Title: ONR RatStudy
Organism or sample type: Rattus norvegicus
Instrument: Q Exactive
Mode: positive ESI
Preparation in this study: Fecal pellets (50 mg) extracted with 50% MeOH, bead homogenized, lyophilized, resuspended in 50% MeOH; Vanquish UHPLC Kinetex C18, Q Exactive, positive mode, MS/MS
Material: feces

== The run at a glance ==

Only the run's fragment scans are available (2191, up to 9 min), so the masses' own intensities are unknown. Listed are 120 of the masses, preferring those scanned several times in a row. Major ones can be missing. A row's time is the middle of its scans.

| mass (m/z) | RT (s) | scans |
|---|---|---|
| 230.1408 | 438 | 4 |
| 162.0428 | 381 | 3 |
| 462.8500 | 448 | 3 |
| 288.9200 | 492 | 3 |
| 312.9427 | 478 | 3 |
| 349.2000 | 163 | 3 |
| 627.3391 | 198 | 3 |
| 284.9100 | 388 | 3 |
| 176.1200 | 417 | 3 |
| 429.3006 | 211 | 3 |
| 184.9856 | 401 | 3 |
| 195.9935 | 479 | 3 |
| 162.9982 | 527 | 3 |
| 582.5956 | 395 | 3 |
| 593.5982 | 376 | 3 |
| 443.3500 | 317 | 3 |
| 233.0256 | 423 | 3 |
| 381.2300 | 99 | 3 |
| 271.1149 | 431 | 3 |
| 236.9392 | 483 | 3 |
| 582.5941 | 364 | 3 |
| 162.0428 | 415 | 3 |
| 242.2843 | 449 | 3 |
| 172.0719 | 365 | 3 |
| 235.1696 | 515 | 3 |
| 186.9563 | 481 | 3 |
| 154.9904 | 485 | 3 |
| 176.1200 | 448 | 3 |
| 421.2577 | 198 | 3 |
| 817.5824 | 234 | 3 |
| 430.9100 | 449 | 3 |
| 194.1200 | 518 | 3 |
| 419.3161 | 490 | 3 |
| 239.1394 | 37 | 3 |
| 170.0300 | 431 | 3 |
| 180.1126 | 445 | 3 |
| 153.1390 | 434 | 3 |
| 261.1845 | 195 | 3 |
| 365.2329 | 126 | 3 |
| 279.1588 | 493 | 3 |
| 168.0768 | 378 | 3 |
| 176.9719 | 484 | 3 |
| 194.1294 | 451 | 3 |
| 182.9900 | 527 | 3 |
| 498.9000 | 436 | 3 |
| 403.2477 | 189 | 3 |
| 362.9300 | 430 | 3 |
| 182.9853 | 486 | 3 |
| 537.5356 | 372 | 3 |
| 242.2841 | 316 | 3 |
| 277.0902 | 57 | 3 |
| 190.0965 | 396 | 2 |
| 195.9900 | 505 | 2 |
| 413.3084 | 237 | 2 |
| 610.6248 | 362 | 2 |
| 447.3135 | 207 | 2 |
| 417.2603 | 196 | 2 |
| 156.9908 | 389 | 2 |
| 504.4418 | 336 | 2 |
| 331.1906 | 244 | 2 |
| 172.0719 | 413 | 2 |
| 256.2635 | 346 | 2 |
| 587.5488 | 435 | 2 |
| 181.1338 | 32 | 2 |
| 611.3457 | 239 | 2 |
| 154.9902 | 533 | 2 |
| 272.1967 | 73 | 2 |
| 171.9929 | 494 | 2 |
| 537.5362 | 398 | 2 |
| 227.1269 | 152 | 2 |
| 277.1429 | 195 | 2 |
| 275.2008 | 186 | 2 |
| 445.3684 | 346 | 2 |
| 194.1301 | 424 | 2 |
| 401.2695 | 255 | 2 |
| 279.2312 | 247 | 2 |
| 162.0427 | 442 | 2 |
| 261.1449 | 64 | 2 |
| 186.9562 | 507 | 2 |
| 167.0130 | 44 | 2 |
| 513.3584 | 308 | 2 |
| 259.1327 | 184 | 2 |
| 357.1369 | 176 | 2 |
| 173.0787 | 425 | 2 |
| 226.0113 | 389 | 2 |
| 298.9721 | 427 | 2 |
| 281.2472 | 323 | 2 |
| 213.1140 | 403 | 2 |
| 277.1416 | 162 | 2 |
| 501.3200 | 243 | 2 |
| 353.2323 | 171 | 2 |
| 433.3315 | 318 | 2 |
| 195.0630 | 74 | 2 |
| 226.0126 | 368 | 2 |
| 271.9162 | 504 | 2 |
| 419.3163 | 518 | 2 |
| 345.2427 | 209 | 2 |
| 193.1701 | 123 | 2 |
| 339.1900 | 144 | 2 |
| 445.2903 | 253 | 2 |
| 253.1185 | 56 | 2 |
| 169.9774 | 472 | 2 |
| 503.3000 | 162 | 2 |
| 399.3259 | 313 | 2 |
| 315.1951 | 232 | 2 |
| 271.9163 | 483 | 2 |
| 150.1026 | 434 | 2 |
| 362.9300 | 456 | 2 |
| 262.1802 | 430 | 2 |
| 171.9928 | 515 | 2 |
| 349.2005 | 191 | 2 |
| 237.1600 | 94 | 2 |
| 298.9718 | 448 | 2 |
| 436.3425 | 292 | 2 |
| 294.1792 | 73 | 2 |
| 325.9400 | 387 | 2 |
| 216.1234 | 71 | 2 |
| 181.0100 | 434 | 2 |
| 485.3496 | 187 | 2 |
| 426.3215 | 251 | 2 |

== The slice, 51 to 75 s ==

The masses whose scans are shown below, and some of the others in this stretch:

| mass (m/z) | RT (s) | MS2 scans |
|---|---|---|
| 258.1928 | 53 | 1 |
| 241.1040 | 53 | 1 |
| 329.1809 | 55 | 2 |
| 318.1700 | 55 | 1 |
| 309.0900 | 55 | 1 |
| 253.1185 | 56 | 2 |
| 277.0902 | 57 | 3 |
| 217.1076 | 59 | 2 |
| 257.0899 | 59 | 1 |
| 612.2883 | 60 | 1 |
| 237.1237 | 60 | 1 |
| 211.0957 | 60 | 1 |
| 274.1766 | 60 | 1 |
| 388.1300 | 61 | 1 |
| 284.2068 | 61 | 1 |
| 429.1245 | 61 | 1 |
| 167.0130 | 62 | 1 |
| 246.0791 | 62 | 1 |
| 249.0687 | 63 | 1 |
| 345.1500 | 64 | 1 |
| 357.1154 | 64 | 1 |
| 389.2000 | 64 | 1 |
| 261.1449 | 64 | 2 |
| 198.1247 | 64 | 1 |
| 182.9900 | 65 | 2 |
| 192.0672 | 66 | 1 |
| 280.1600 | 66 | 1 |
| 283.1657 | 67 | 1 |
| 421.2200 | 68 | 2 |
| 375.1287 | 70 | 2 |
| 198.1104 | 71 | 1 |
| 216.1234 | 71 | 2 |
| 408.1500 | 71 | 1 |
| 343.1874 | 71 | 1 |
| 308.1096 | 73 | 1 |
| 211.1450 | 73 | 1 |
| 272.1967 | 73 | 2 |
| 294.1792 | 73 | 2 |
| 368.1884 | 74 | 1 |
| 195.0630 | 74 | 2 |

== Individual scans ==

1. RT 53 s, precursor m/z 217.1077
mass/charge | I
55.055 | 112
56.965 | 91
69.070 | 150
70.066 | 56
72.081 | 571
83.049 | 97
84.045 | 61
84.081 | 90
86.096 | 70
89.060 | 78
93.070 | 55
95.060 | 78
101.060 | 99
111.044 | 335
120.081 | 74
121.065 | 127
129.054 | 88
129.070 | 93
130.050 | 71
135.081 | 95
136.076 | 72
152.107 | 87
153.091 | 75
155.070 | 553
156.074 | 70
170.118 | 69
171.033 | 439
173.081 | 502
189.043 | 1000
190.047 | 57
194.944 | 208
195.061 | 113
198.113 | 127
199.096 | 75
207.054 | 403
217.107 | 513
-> Tentative composition C10H17O5+. A better scan would help confirm this. Some main peaks are unassigned, so the spectrum may be mixed.

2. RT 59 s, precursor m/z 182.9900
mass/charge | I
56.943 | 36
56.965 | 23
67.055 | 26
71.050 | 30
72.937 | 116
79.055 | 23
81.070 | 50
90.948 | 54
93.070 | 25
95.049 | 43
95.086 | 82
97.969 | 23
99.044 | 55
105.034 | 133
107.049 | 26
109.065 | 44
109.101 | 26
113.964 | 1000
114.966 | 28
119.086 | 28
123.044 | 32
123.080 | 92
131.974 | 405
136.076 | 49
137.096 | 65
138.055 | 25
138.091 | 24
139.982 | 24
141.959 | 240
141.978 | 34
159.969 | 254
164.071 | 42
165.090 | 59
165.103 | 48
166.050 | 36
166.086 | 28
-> Reads as inorganic or metal-containing ion. A better scan would help confirm this. Confidence 0.78.

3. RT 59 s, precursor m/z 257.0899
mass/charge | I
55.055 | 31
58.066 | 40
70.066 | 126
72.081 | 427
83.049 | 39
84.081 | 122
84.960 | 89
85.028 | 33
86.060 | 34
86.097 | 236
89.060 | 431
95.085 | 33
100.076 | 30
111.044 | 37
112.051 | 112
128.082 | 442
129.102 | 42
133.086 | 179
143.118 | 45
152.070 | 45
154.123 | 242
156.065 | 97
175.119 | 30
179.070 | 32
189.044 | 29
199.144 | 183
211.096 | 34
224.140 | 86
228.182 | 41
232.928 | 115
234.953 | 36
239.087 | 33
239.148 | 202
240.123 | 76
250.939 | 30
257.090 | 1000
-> Fragments with one fitting formula: 143.118 C7H15N2O+, 111.044 C6H7O2+, 95.085 C7H11+, 89.060 C4H9O2+, 86.097 C5H12N+, 86.060 C4H8NO+, 85.028 C4H5O2+, 84.081 C5H10N+, 72.081 C4H10N+, 70.066 C4H8N+, 58.066 C3H8N+, 55.055 C4H7+.

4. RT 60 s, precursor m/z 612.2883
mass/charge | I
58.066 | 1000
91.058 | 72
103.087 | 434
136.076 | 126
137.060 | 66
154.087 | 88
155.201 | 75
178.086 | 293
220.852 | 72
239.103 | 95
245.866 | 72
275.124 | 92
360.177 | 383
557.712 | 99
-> Fragments with one fitting formula: 154.087 C8H12NO2+, 103.087 C4H11N2O+, 58.066 C3H8N+.

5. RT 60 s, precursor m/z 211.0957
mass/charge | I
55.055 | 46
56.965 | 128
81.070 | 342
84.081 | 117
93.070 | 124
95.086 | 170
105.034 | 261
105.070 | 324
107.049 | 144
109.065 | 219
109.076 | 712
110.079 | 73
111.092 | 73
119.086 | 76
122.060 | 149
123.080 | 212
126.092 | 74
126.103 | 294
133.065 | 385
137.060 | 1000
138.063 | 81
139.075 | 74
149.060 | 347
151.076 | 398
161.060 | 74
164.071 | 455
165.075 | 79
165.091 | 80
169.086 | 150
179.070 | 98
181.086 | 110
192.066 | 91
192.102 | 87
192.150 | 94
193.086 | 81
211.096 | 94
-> Losses from the precursor: CH2O to 181.086, C2H2O to 169.086, C2H4O2 to 151.076. Fragments with one fitting formula: 119.086 C9H11+, 109.076 C6H9N2+, 109.065 C7H9O+, 105.070 C8H9+, 95.086 C7H11+, 93.070 C7H9+, 81.070 C6H9+.

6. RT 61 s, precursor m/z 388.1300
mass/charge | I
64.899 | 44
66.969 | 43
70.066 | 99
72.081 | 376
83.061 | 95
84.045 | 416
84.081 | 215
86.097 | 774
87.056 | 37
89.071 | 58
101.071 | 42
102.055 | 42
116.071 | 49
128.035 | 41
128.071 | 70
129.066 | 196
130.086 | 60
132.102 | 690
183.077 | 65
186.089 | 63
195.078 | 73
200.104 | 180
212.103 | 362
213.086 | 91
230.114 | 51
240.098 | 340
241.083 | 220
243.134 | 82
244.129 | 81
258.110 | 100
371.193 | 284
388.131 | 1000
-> Fragments with one fitting formula: 129.066 C5H9N2O2+, 128.035 C5H6NO3+, 116.071 C5H10NO2+, 102.055 C4H8NO2+, 101.071 C4H9N2O+, 89.071 C3H9N2O+, 86.097 C5H12N+, 84.081 C5H10N+, 84.045 C4H6NO+, 83.061 C4H7N2+, 72.081 C4H10N+, 70.066 C4H8N+.

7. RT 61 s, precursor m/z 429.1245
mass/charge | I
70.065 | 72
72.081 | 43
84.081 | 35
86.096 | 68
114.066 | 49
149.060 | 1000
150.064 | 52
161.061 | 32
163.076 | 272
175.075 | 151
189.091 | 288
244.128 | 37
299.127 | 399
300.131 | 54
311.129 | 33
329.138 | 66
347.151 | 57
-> Fragments with one fitting formula: 86.096 C5H12N+, 70.065 C4H8N+.

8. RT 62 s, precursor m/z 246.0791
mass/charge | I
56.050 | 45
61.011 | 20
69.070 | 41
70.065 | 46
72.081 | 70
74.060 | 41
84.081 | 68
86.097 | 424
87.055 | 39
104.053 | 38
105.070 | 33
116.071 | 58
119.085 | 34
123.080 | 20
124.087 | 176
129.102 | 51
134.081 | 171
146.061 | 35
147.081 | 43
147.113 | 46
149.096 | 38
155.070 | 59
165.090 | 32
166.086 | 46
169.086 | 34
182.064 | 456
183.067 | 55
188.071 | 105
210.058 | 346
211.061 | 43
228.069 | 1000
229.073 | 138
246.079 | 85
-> Tentative composition C10H16NO4S+. Confidence 0.54.
Assigned peaks: m/z 56.050 C3H6N+ loss of C7H10O4S; m/z 69.070 C5H9+ loss of C5H7NO4S; m/z 70.065 C4H8N+ loss of C6H8O4S; m/z 72.081 C4H10N+ loss of C6H6O4S; m/z 74.060 C3H8NO+ loss of C7H8O3S; m/z 84.081 C5H10N+ loss of C5H6O4S; m/z 86.097 C5H12N+ loss of C5H4O4S; m/z 116.071 C5H10NO2+ loss of C5H6O2S; m/z 134.081 C5H12NO3+ loss of C5H4OS; m/z 147.081 C10H11O+; m/z 155.070 C8H11O3+ loss of C2H5NOS; m/z 166.086 C9H12NO2+ loss of CH4O2S; m/z 182.064 C9H12NOS+ loss of CH2O2 + H2O; m/z 210.058 C10H12NO2S+ loss of 2 H2O; m/z 228.069 C10H14NO3S+ loss of H2O; m/z 246.079 C10H16NO4S+ precursor

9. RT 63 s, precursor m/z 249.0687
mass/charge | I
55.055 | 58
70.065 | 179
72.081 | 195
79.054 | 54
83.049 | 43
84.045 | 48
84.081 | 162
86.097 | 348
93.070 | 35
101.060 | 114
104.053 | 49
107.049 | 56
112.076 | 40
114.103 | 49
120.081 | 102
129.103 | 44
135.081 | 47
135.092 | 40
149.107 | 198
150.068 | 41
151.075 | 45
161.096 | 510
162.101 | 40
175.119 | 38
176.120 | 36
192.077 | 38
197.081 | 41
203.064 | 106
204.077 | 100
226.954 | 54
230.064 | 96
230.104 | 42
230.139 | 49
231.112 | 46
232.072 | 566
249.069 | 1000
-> Losses from the precursor: CH2O2 to 203.064. Fragments with one fitting formula: 135.092 C8H11N2+, 120.081 C8H10N+, 93.070 C7H9+, 84.081 C5H10N+, 84.045 C4H6NO+, 79.054 C6H7+, 70.065 C4H8N+, 55.055 C4H7+.

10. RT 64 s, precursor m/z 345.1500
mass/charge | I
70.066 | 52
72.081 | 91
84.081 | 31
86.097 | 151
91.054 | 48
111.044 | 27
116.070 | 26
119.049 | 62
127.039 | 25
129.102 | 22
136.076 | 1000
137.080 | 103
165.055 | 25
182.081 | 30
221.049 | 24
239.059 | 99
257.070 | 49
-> Fragments with one fitting formula: 86.097 C5H12N+, 72.081 C4H10N+, 70.066 C4H8N+.

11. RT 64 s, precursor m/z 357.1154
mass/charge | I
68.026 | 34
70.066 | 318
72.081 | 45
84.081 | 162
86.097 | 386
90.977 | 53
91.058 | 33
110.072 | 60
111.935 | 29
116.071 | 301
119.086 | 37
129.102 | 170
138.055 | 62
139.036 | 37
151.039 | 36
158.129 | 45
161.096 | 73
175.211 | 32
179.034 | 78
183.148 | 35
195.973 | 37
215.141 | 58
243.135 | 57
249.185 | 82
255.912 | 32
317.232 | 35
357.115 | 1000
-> Fragments with one fitting formula: 119.086 C9H11+, 116.071 C5H10NO2+, 86.097 C5H12N+, 84.081 C5H10N+, 72.081 C4H10N+, 70.066 C4H8N+.

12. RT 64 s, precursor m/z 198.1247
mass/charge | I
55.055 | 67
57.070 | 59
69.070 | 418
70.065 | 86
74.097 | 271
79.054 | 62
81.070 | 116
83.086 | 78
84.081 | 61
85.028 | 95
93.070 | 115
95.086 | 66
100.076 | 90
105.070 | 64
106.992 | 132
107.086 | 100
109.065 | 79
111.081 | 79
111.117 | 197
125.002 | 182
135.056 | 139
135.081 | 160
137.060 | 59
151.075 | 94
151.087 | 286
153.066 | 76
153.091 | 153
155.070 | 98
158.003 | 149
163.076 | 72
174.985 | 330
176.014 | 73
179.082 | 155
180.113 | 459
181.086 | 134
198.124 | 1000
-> Tentative composition C9H16N3O2+. A better scan would help confirm this. Confidence 0.73.
Assigned peaks: m/z 55.055 C4H7+ loss of C5H9N3O2; m/z 57.070 C4H9+ loss of C5H7N3O2; m/z 69.070 C5H9+ loss of C4H7N3O2; m/z 70.065 C4H8N+ loss of C5H8N2O2; m/z 74.097 C4H12N+ loss of C5H4N2O2; m/z 79.054 C6H7+ loss of C3H9N3O2; m/z 81.070 C6H9+ loss of C3H7N3O2; m/z 83.086 C6H11+ loss of C3H5N3O2; m/z 84.081 C5H10N+ loss of C4H6N2O2; m/z 85.028 C4H5O2+ loss of C5H11N3; m/z 93.070 C7H9+ loss of C2H7N3O2; m/z 95.086 C7H11+ loss of C2H5N3O2; m/z 100.076 C5H10NO+ loss of C4H6N2O; m/z 105.070 C8H9+ loss of CH7N3O2; m/z 107.086 C8H11+ loss of CH5N3O2; m/z 109.065 C7H9O+ loss of C2H7N3O; m/z 111.081 C7H11O+ loss of C2H5N3O; m/z 111.117 C8H15+ loss of CHN3O2; m/z 135.056 C7H7N2O+; m/z 137.060 C8H9O2+ loss of CH7N3; m/z 151.087 C8H11N2O+ loss of CH5NO; m/z 153.066 C7H9N2O2+ loss of C2H7N; m/z 180.113 C9H14N3O+ loss of H2O; m/z 198.124 C9H16N3O2+ precursor

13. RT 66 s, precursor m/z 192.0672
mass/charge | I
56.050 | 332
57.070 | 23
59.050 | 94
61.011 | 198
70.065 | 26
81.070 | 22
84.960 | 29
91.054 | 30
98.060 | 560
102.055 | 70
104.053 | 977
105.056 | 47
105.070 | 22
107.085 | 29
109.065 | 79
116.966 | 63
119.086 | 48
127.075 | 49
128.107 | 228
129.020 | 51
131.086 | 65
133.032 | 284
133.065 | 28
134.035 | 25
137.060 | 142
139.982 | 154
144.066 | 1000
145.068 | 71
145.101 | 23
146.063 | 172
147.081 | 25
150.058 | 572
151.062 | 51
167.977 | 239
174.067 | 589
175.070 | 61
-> Fragments with one fitting formula: 144.066 C6H10NO3+, 102.055 C4H8NO2+, 59.050 C3H7O+, 56.050 C3H6N+.

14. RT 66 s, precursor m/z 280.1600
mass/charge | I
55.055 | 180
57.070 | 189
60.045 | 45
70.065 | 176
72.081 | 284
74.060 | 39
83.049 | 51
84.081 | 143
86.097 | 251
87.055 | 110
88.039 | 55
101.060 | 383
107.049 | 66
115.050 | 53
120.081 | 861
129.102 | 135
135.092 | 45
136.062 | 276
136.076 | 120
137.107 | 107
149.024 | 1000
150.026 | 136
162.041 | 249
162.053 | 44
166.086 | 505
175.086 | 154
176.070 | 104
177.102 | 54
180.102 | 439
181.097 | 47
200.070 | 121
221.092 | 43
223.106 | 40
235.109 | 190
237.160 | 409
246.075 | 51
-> Fragments with one fitting formula: 137.107 C8H13N2+, 115.050 C4H7N2O2+, 87.055 C3H7N2O+, 72.081 C4H10N+, 70.065 C4H8N+, 57.070 C4H9+, 55.055 C4H7+.

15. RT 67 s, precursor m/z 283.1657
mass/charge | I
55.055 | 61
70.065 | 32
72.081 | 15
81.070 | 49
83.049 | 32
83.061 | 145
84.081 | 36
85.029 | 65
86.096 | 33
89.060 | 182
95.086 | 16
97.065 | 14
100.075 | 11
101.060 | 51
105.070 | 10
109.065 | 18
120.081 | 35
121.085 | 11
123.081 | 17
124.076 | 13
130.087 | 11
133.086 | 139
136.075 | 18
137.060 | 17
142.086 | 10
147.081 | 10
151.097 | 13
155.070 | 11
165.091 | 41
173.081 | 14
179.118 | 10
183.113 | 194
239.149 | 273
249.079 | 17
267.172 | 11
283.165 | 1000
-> Tentative composition C14H23N2O4+. A better scan would help confirm this. Confidence 0.72.
Assigned peaks: m/z 55.055 C4H7+; m/z 70.065 C4H8N+; m/z 72.081 C4H10N+; m/z 81.070 C6H9+; m/z 83.049 C5H7O+; m/z 83.061 C4H7N2+; m/z 84.081 C5H10N+ loss of C9H13NO4; m/z 85.029 C4H5O2+ loss of C10H18N2O2; m/z 86.096 C5H12N+ loss of C9H11NO4; m/z 95.086 C7H11+ loss of C7H12N2O4; m/z 97.065 C6H9O+ loss of C8H14N2O3; m/z 100.075 C5H10NO+ loss of C9H13NO3; m/z 101.060 C5H9O2+ loss of C9H14N2O2; m/z 109.065 C7H9O+ loss of C7H14N2O3; m/z 120.081 C8H10N+ loss of C6H13NO4; m/z 123.081 C8H11O+ loss of C6H12N2O3; m/z 124.076 C7H10NO+ loss of C7H13NO3; m/z 130.087 C6H12NO2+ loss of C8H11NO2; m/z 136.075 C8H10NO+ loss of C6H13NO3; m/z 137.060 C8H9O2+ loss of C6H14N2O2; m/z 151.097 C6H15O4+ loss of C8H8N2; m/z 165.091 C10H13O2+ loss of C4H10N2O2; m/z 173.081 C8H13O4+ loss of C6H10N2; m/z 183.113 C9H15N2O2+ loss of C5H8O2; m/z 283.165 C14H23N2O4+ precursor

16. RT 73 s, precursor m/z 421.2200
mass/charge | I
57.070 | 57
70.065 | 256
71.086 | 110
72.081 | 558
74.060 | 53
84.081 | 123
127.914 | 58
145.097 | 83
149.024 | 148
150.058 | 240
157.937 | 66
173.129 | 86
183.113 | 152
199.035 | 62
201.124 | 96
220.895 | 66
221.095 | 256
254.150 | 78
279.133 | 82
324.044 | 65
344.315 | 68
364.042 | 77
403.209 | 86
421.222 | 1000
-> Losses from the precursor: H2O to 403.209. Fragments with one fitting formula: 145.097 C6H13N2O2+, 84.081 C5H10N+, 74.060 C3H8NO+, 72.081 C4H10N+, 71.086 C5H11+, 70.065 C4H8N+, 57.070 C4H9+.

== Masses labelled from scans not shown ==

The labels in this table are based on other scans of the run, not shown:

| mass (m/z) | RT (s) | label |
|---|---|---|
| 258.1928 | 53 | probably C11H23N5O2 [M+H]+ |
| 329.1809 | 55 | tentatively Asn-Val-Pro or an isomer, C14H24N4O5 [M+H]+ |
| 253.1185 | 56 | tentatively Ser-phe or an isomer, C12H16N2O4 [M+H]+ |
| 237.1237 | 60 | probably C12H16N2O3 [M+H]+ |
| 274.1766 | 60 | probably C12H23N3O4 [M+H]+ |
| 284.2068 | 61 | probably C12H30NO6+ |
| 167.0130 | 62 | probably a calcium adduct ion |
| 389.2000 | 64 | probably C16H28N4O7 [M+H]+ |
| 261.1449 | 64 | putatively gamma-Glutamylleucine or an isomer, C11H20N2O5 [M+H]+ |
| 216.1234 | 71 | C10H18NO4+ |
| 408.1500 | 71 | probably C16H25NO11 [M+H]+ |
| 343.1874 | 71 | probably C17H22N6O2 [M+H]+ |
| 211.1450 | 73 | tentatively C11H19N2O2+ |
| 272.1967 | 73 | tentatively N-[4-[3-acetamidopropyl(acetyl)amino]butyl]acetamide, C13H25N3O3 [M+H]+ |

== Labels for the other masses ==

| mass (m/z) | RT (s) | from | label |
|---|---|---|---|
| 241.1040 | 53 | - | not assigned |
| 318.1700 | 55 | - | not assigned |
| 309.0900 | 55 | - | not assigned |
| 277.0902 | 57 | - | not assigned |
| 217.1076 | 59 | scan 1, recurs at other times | tentatively C10H17O5+ (the spectrum may be mixed) (perhaps background, or a peak's tail) |
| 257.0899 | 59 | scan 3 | not assigned |
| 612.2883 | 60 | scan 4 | not assigned |
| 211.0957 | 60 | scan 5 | not assigned |
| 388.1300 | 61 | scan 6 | not assigned |
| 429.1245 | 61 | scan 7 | not assigned |
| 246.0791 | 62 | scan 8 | tentatively C10H16NO4S+ |
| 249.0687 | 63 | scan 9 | not assigned |
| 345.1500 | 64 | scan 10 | not assigned |
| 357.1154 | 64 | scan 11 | not assigned |
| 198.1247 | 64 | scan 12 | tentatively C9H16N3O2+ |
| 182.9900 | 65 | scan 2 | probably an inorganic or metal-containing ion |
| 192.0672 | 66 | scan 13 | not assigned |
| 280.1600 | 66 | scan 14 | not assigned |
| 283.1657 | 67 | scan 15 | tentatively C14H23N2O4+ |
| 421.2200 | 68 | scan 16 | not assigned |
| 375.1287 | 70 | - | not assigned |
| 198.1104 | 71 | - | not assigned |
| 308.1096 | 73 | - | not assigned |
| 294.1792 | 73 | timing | probably [M+Na]+ of the molecule that gives 272.1967 (C13H25N3O3) |
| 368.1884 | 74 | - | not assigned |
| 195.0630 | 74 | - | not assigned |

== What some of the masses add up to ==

- At 73 s, 2 masses probably come from one molecule, tentatively N-[4-[3-acetamidopropyl(acetyl)amino]butyl]acetamide (C13H25N3O3): 272.1967 [M+H]+ and 294.1792 [M+Na]+.